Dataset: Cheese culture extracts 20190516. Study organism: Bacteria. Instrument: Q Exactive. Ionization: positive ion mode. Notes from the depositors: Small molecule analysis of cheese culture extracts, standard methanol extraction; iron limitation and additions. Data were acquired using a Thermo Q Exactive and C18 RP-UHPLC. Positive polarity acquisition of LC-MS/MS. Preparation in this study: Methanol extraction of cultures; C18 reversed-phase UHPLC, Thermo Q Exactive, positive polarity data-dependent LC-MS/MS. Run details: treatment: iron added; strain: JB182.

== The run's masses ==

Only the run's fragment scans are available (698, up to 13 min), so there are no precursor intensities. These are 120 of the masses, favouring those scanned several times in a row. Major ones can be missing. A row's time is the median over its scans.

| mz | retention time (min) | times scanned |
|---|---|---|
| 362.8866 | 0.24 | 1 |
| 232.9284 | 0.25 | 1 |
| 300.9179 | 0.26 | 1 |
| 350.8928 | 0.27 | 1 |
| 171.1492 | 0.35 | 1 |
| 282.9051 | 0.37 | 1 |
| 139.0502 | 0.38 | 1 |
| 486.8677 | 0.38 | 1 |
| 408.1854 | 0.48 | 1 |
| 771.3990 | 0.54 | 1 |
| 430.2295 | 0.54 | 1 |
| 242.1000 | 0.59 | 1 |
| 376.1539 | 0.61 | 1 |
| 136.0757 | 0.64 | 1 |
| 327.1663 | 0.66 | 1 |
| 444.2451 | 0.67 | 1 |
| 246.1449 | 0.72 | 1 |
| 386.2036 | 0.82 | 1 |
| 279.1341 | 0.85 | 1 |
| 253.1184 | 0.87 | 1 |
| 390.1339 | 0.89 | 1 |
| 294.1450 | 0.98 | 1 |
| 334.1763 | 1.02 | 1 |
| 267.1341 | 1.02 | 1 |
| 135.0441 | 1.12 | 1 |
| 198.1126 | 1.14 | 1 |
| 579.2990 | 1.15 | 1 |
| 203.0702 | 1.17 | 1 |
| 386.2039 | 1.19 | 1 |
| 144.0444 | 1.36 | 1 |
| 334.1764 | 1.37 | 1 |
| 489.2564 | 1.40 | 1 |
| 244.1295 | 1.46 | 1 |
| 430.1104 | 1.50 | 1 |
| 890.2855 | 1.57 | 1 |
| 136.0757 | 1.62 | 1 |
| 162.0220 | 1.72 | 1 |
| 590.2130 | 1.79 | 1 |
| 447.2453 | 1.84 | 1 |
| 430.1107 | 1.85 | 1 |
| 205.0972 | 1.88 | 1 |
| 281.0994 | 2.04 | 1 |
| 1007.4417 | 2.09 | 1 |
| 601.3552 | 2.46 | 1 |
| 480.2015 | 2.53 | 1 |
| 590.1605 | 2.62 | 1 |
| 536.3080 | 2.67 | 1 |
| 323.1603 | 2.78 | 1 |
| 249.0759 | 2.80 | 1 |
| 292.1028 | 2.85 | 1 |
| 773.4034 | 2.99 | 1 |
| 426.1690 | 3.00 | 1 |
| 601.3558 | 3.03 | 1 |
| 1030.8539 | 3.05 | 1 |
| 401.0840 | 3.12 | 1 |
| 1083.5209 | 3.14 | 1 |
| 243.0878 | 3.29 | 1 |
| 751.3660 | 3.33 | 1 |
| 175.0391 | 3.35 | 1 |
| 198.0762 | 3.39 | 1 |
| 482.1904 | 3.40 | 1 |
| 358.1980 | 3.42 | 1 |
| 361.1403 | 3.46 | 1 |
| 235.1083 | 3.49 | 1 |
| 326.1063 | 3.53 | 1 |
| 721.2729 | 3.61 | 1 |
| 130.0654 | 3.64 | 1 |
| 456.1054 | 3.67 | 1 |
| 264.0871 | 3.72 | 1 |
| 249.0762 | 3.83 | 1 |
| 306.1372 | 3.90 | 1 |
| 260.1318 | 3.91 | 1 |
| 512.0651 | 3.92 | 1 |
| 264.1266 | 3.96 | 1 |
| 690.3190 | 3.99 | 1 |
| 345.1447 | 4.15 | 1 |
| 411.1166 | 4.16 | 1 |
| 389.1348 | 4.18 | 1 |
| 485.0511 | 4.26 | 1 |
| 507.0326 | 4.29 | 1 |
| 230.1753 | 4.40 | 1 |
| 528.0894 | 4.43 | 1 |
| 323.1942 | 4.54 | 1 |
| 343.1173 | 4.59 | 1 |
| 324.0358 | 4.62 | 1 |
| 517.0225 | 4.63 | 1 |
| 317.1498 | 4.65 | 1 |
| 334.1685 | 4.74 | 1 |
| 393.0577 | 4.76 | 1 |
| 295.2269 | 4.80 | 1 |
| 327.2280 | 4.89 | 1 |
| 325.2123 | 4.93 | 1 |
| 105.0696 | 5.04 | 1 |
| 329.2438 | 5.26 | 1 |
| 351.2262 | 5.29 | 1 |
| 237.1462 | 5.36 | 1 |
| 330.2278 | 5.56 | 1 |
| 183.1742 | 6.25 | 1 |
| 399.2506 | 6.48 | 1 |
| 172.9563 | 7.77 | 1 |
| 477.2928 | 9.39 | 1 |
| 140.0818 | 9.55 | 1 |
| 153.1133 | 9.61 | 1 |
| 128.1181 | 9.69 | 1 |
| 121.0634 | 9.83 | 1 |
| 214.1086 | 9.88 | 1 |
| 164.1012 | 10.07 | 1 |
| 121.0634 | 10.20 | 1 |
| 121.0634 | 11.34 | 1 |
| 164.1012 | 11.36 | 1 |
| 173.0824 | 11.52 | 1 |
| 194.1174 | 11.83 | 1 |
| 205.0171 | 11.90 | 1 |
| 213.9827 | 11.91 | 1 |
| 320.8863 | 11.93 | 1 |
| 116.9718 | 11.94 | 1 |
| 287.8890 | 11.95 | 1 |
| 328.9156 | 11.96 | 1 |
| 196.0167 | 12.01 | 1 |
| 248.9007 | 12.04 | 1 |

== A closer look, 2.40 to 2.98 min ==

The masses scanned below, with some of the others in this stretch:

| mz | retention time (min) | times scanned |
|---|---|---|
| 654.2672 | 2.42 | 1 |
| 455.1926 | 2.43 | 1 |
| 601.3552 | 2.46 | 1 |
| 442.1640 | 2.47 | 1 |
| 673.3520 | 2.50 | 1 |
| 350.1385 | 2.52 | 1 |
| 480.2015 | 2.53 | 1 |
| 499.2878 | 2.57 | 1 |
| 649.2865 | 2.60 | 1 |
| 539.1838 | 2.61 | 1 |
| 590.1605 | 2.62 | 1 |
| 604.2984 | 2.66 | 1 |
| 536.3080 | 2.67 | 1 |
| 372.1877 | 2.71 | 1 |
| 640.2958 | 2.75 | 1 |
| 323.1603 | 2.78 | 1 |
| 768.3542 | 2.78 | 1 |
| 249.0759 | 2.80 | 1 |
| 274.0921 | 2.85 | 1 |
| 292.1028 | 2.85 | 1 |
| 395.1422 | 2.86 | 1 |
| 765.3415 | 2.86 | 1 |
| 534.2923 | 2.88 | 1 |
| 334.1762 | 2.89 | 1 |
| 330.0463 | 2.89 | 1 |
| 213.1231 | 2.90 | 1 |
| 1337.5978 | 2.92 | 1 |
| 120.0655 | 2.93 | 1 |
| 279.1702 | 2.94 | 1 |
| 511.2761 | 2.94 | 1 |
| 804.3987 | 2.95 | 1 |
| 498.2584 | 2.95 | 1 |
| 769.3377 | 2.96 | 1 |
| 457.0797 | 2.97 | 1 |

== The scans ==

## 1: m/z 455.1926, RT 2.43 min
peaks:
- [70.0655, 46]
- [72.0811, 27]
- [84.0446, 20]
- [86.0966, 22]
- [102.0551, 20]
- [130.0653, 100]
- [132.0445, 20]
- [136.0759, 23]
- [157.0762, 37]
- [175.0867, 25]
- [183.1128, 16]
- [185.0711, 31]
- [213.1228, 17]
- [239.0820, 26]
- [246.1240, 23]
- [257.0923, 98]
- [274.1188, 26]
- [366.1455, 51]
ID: C23H27N4O6+; most likely C23H26N4O6 as [M+H]+. No structure assigned. Confidence 0.77.

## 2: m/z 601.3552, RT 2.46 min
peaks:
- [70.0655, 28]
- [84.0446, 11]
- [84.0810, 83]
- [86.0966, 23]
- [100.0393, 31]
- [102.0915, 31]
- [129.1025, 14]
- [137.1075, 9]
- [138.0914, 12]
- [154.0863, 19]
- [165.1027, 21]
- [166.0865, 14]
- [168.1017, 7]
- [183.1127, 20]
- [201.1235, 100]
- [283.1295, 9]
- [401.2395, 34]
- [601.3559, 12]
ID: deferrioxamine E, C27H48N6O9, [M+H]+, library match (level 2). SMILES O=C1CCC(=O)N(O)CCCCCNC(=O)CCC(=O)N(O)CCCCCNC(=O)CCC(=O)N(O)CCCCCN1. Belongs to Macrolactams.

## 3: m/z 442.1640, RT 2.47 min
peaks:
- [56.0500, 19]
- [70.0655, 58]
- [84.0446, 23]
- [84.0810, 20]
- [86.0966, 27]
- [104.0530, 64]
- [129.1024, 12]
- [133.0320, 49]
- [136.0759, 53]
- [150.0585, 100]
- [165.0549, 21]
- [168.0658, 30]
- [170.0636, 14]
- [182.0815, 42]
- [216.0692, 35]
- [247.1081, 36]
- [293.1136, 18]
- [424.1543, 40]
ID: C19H28N3O7S+; most likely C19H27N3O7S as [M+H]+. No structure assigned. Confidence 0.99. Class: Carboxylic acids and derivatives.
Candidates for C19H27N3O7S [M+H]+, with the chance of each:
- 20% CSCCC(NC(=O)CCC(N)C(=O)NC(Cc1ccc(O)cc1)C(=O)O)C(=O)O (in silico)
- 80% something else

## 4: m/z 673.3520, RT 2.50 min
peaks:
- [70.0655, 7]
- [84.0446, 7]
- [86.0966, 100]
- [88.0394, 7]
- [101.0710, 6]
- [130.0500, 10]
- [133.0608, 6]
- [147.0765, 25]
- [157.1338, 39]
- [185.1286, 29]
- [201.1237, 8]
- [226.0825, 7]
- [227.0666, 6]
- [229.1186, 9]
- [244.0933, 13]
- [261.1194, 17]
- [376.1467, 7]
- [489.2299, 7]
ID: C28H49N8O11+; most likely C28H48N8O11 as [M+H]+. No structure assigned. Confidence 0.99. Class: Carboxylic acids and derivatives.

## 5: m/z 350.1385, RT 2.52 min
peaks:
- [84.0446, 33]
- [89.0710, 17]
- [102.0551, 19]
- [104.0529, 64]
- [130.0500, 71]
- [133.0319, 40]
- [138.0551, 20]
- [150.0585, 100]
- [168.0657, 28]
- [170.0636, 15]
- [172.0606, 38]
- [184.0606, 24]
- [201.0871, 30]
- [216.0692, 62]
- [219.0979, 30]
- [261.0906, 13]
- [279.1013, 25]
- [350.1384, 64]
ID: C13H24N3O6S+; most likely C13H23N3O6S as [M+H]+. No structure assigned. Confidence 0.98. Class: Carboxylic acids and derivatives.
Candidates for C13H23N3O6S [M+H]+, with the chance of each:
- 22% CSCCC(NC(=O)CCC(NC(=O)C(C)N)C(=O)O)C(=O)O (in silico)
- 78% something else

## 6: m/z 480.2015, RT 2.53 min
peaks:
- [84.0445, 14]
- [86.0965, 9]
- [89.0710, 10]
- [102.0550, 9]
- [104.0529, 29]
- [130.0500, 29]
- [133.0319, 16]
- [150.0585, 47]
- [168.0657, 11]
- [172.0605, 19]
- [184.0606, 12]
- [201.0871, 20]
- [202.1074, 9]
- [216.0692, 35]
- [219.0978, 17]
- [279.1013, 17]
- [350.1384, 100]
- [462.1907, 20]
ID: C19H34N3O9S+; most likely C19H33N3O9S as [M+H]+. No structure assigned. Confidence 0.98. Class: Peptidomimetics.
Candidates for C19H33N3O9S [M+H]+, with the chance of each:
- 21% CSCCC(NC(=O)CCC(NC(=O)CCNC(=O)C(O)C(C)(C)CO)C(=O)O)C(=O)O (in silico)
- 79% something else

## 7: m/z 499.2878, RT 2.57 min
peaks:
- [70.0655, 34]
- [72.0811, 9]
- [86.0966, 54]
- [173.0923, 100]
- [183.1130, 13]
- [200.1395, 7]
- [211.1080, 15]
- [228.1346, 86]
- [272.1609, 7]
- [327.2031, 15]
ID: C22H39N6O7+; most likely C22H38N6O7 as [M+H]+. No structure assigned. Confidence 0.96. Class: Polypeptides.

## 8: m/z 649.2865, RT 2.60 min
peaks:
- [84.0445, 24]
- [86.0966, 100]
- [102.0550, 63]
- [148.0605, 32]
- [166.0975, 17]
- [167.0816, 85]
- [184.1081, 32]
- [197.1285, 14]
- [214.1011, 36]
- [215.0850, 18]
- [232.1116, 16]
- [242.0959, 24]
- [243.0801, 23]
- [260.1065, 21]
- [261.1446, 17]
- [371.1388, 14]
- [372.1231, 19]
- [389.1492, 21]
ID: C26H45N6O11S+; most likely C26H44N6O11S as [M+H]+. No structure assigned. Confidence 0.97.
Candidates for C26H44N6O11S [M+H]+, with the chance of each:
- 16% CSCCC(NC(=O)C(N)CCC(N)=O)C(=O)NC(CCC(=O)O)C(=O)NC(CC(C)C)C(=O)NC(CCC(=O)O)C(=O)O (in silico)
- 84% something else

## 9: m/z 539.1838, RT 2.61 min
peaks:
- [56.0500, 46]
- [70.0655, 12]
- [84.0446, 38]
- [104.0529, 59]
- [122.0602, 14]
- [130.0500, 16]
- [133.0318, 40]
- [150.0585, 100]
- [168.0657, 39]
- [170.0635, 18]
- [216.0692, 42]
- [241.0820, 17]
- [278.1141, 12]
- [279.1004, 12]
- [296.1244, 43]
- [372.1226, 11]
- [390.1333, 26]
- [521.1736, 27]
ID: C20H35N4O9S2+; most likely C20H34N4O9S2 as [M+H]+. No structure assigned. Confidence 0.97. Class: Carboxylic acids and derivatives.
Candidates for C20H34N4O9S2 [M+H]+, with the chance of each:
- 20% CSCCC(NC(=O)CCC(N)C(=O)NC(CCC(=O)NC(CCSC)C(=O)O)C(=O)O)C(=O)O (in silico)
- 80% something else

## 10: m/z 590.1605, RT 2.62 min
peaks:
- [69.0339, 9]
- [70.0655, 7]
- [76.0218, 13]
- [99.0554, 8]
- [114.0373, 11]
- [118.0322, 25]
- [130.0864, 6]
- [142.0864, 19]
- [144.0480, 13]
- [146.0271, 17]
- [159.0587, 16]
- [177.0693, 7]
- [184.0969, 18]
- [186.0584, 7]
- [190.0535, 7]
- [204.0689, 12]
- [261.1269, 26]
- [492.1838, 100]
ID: Mass differences fit H3PO4 to 492.1838. Small ions: 142.0864 C7H12NO2+, 130.0864 C6H12NO2+, 99.0554 C4H7N2O+, 70.0655 C4H8N+, 69.0339 C4H5O+. Formula: undetermined. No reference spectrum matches.

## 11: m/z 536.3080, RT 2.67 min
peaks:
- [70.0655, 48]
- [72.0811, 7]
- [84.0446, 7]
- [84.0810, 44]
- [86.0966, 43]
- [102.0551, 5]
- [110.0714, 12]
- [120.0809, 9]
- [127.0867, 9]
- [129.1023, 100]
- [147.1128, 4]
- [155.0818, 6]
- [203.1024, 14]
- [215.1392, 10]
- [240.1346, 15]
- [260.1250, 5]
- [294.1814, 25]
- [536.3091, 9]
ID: C26H42N5O7+; most likely C26H41N5O7 as [M+H]+. No structure assigned. Confidence 0.92.
Candidates for C26H41N5O7 [M+H]+, with the chance of each:
- 20% CCC(C)C(N)C(=O)NC(CCC(=O)O)C(=O)NC(CCCCN)C(=O)NC(Cc1ccccc1)C(=O)O (in silico)
- 80% something else

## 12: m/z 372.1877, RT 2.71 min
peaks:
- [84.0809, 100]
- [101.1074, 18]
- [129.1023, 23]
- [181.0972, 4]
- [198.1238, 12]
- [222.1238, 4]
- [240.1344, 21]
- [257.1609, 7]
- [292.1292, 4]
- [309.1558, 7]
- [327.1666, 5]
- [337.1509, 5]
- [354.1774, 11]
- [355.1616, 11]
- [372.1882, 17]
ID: Composition C15H26N5O6+; not identified further. Confidence 0.98.

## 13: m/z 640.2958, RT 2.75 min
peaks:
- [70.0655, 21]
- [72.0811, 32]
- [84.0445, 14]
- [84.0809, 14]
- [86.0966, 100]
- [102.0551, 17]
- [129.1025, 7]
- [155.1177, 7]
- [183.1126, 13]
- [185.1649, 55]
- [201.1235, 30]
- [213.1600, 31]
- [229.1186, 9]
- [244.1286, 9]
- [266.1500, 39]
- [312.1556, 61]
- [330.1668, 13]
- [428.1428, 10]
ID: C25H47N5O12P+; most likely C25H46N5O12P as [M+H]+. No structure assigned. Confidence 0.72.

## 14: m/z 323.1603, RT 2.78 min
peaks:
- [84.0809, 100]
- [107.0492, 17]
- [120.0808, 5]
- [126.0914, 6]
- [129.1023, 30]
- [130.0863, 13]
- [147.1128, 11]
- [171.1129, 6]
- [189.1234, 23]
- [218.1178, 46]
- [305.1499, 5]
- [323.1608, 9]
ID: C16H23N2O5+; most likely C16H22N2O5 as [M+H]+. No structure assigned. Confidence 1.00. Class: Carboxylic acids and derivatives.
Candidates for C16H22N2O5 [M+H]+, with the chance of each:
- 15% CC(=O)NC(CCCCNC(=O)Cc1ccc(O)cc1)C(=O)O (in silico)
- 85% something else

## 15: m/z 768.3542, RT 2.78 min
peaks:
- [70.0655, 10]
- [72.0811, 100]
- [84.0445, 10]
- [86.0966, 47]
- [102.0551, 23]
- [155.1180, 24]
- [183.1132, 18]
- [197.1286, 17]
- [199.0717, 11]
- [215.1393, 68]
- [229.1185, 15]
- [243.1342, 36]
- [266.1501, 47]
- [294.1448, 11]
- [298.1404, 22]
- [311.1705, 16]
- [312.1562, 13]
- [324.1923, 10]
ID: Small ions: 155.1180 C8H15N2O+, 102.0551 C4H8NO2+, 86.0966 C5H12N+, 72.0811 C4H10N+, 70.0655 C4H8N+. Often a marker: 86.0966 (leucine or isoleucine immonium); isomers are possible. Formula: undetermined. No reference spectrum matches.

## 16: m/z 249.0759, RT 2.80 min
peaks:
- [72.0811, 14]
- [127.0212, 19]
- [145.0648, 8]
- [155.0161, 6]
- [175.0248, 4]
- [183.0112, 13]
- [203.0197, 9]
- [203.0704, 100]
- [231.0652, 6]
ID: Composition C13H13O5+; not identified further. Confidence 0.91.
Candidates for C13H12O5 [M+H]+, with the chance of each:
- 21% 2-(7-hydroxy-4,6-dimethyl-2-oxochromen-3-yl)acetic acid, Cc1cc2c(C)c(CC(=O)O)c(=O)oc2cc1O
- 7% COc1ccc2c(C)c(CC(=O)O)c(=O)oc2c1
- 6% Cc1c(CC(=O)O)c(=O)oc2c(C)c(O)ccc12
- 66% something else

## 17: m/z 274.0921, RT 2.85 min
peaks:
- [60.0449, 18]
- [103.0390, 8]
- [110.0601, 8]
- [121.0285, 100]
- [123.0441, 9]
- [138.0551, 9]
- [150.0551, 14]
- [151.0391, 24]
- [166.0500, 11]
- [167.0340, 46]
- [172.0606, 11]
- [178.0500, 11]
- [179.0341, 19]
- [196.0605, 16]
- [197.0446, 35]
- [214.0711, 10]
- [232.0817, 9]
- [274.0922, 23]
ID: Composition C11H16NO7+; not identified further. Confidence 1.00. Class: Organooxygen compounds.

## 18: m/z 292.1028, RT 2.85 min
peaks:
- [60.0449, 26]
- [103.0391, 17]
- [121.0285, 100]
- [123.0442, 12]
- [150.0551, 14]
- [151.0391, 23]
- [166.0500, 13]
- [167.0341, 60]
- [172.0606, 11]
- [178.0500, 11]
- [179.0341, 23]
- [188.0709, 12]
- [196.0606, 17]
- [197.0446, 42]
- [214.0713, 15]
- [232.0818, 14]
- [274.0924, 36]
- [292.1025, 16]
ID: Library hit: N-acetylneuraminate; C11H19NO9; [M+H-H2O]+; CC(=O)NC1C(O)CC(O)(C(=O)O)OC1C(O)C(O)CO. Belongs to Organic oxygen compounds / Organooxygen compounds.

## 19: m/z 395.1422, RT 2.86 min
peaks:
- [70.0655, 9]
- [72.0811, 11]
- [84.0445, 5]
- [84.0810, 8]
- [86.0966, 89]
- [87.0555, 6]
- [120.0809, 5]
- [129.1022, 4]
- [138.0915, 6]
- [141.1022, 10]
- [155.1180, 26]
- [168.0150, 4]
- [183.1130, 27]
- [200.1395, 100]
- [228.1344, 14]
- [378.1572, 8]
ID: Small ions: 155.1180 C8H15N2O+, 141.1022 C7H13N2O+, 86.0966 C5H12N+, 72.0811 C4H10N+, 70.0655 C4H8N+. Often a marker: 86.0966 (leucine or isoleucine immonium); isomers are possible. Formula: undetermined. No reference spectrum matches.

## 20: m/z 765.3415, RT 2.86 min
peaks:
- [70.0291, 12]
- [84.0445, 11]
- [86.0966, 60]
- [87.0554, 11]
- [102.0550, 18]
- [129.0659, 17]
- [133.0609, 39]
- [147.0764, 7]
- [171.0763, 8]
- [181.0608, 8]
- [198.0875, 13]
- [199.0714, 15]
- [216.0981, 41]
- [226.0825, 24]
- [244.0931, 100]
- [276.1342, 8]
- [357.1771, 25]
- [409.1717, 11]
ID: C33H49N8O13+; most likely C33H48N8O13 as [M+H]+. No structure assigned. Confidence 0.98. Class: Polypeptides.
Candidates for C33H48N8O13 [M+H]+, with the chance of each:
- 16% CCC(C)C(NC(=O)C(CCC(N)=O)NC(=O)C(N)CC(=O)O)C(=O)NC(CC(=O)O)C(=O)NC(CCC(N)=O)C(=O)NC(Cc1ccccc1)C(=O)O (in silico)
- 84% something else

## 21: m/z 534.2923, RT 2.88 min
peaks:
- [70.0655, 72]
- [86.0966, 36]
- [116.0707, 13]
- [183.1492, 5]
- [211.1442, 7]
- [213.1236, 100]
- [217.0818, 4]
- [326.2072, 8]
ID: C26H40N5O7+; most likely C26H39N5O7 as [M+H]+. No structure assigned. Confidence 0.94.

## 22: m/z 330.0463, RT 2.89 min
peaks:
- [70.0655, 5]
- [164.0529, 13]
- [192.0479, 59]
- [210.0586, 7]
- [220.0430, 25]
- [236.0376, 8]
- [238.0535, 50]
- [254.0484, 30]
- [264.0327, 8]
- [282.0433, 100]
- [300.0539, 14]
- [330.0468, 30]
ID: Mass differences fit CH4S to 282.0433. Formula candidates: C15H13N3O2PS+ 0.15; C13H16NO5S2+ 0.12. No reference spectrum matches.

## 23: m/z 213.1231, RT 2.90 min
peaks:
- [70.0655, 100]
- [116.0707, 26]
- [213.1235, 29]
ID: [M+H]+ of C10H16N2O3; a weak lead is Pro-Pro, O=C(O)C1CCCN1C(=O)C1CCCN1 or something close to it. Confidence 0.66. Class: Carboxylic acids and derivatives.

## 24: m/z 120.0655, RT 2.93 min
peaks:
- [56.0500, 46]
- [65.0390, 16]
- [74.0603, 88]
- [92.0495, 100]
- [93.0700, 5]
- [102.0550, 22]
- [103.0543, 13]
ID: Mass differences fit H2O to 102.0550, CH2O2 to 74.0603, CH2O2 + H2O to 56.0500. C4H10NO3+; most likely C4H9NO3 as [M+H]+. No structure assigned. Confidence 0.98. Class: Carboxylic acids and derivatives.
Candidates for C4H9NO3 [M+H]+, with the chance of each:
- 18% threonine, CC(O)C(N)C(=O)O
- 82% something else

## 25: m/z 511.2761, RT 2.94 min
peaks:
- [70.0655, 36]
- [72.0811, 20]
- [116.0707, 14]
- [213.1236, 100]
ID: Small ions: 116.0707 C5H10NO2+, 72.0811 C4H10N+, 70.0655 C4H8N+. Often a marker: 70.0655 (proline immonium); isomers are possible. Formula candidates: C24H39N4O8+ 0.34. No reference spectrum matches.

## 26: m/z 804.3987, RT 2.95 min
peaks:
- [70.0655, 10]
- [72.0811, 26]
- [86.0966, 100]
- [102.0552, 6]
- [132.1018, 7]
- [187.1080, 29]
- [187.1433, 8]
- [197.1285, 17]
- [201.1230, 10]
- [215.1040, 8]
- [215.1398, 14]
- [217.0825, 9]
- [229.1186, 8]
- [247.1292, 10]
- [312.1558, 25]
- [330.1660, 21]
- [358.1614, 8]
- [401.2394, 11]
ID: Small ions: 132.1018 C6H14NO2+, 102.0552 C4H8NO2+, 86.0966 C5H12N+, 72.0811 C4H10N+, 70.0655 C4H8N+. Often a marker: 86.0966 (leucine or isoleucine immonium); isomers are possible. Formula: undetermined. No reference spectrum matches.

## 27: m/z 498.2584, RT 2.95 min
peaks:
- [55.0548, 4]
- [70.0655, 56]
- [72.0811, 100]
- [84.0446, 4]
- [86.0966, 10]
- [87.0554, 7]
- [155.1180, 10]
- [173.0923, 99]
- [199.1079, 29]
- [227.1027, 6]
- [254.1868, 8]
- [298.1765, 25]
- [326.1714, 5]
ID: Small ions: 173.0923 C7H13N2O3+, 155.1180 C8H15N2O+, 86.0966 C5H12N+, 72.0811 C4H10N+, 70.0655 C4H8N+. Often a marker: 70.0655 (proline immonium); isomers are possible. Formula: undetermined. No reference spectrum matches.

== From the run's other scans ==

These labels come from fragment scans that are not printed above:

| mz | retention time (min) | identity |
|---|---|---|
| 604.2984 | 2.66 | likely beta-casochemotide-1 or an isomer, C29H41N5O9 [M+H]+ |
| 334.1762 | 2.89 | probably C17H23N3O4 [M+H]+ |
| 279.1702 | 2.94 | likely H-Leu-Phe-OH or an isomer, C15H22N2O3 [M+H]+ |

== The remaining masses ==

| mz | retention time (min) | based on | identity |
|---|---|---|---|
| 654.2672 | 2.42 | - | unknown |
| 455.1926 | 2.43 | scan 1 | probably C23H26N4O6 [M+H]+ |
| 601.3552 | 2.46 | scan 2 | putatively deferrioxamine E, C27H48N6O9 [M+H]+ |
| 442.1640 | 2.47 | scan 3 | probably C19H27N3O7S [M+H]+ |
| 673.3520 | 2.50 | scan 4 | probably C28H48N8O11 [M+H]+ |
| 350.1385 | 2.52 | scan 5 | probably C13H23N3O6S [M+H]+ |
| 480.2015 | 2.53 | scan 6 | probably C19H33N3O9S [M+H]+ |
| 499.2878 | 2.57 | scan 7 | probably C22H38N6O7 [M+H]+ |
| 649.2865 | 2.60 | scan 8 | probably C26H44N6O11S [M+H]+ |
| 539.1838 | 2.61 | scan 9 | probably C20H34N4O9S2 [M+H]+ |
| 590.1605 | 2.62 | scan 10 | unknown |
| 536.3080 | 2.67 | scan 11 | probably C26H41N5O7 [M+H]+ |
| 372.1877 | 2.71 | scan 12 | C15H26N5O6+ |
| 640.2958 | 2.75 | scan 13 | probably C25H46N5O12P [M+H]+ |
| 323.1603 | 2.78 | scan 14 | probably C16H22N2O5 [M+H]+ |
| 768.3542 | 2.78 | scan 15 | unknown |
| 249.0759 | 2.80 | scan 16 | C13H13O5+ |
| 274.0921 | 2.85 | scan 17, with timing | probably [M+H-2H2O]+ of the molecule that gives 292.1028 (putatively N-acetylneuraminate) |
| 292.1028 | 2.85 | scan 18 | putatively N-acetylneuraminate, C11H19NO9 [M+H-H2O]+ |
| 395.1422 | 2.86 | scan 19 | unknown |
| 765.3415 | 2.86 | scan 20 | probably C33H48N8O13 [M+H]+ |
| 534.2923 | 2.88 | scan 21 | probably C26H39N5O7 [M+H]+ |
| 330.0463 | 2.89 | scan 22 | unknown |
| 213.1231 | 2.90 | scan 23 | tentatively Pro-Pro or an isomer, C10H16N2O3 [M+H]+ |
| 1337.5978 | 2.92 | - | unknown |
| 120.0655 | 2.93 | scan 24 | probably C4H9NO3 [M+H]+ |
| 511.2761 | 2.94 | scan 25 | unknown |
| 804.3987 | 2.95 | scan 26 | unknown |
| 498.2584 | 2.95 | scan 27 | unknown |
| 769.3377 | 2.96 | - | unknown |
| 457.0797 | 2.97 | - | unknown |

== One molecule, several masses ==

- At 2.85 min, 2 masses probably come from one molecule, putatively N-acetylneuraminate (C11H19NO9): 292.1028 [M+H-H2O]+ and 274.0921 [M+H-2H2O]+.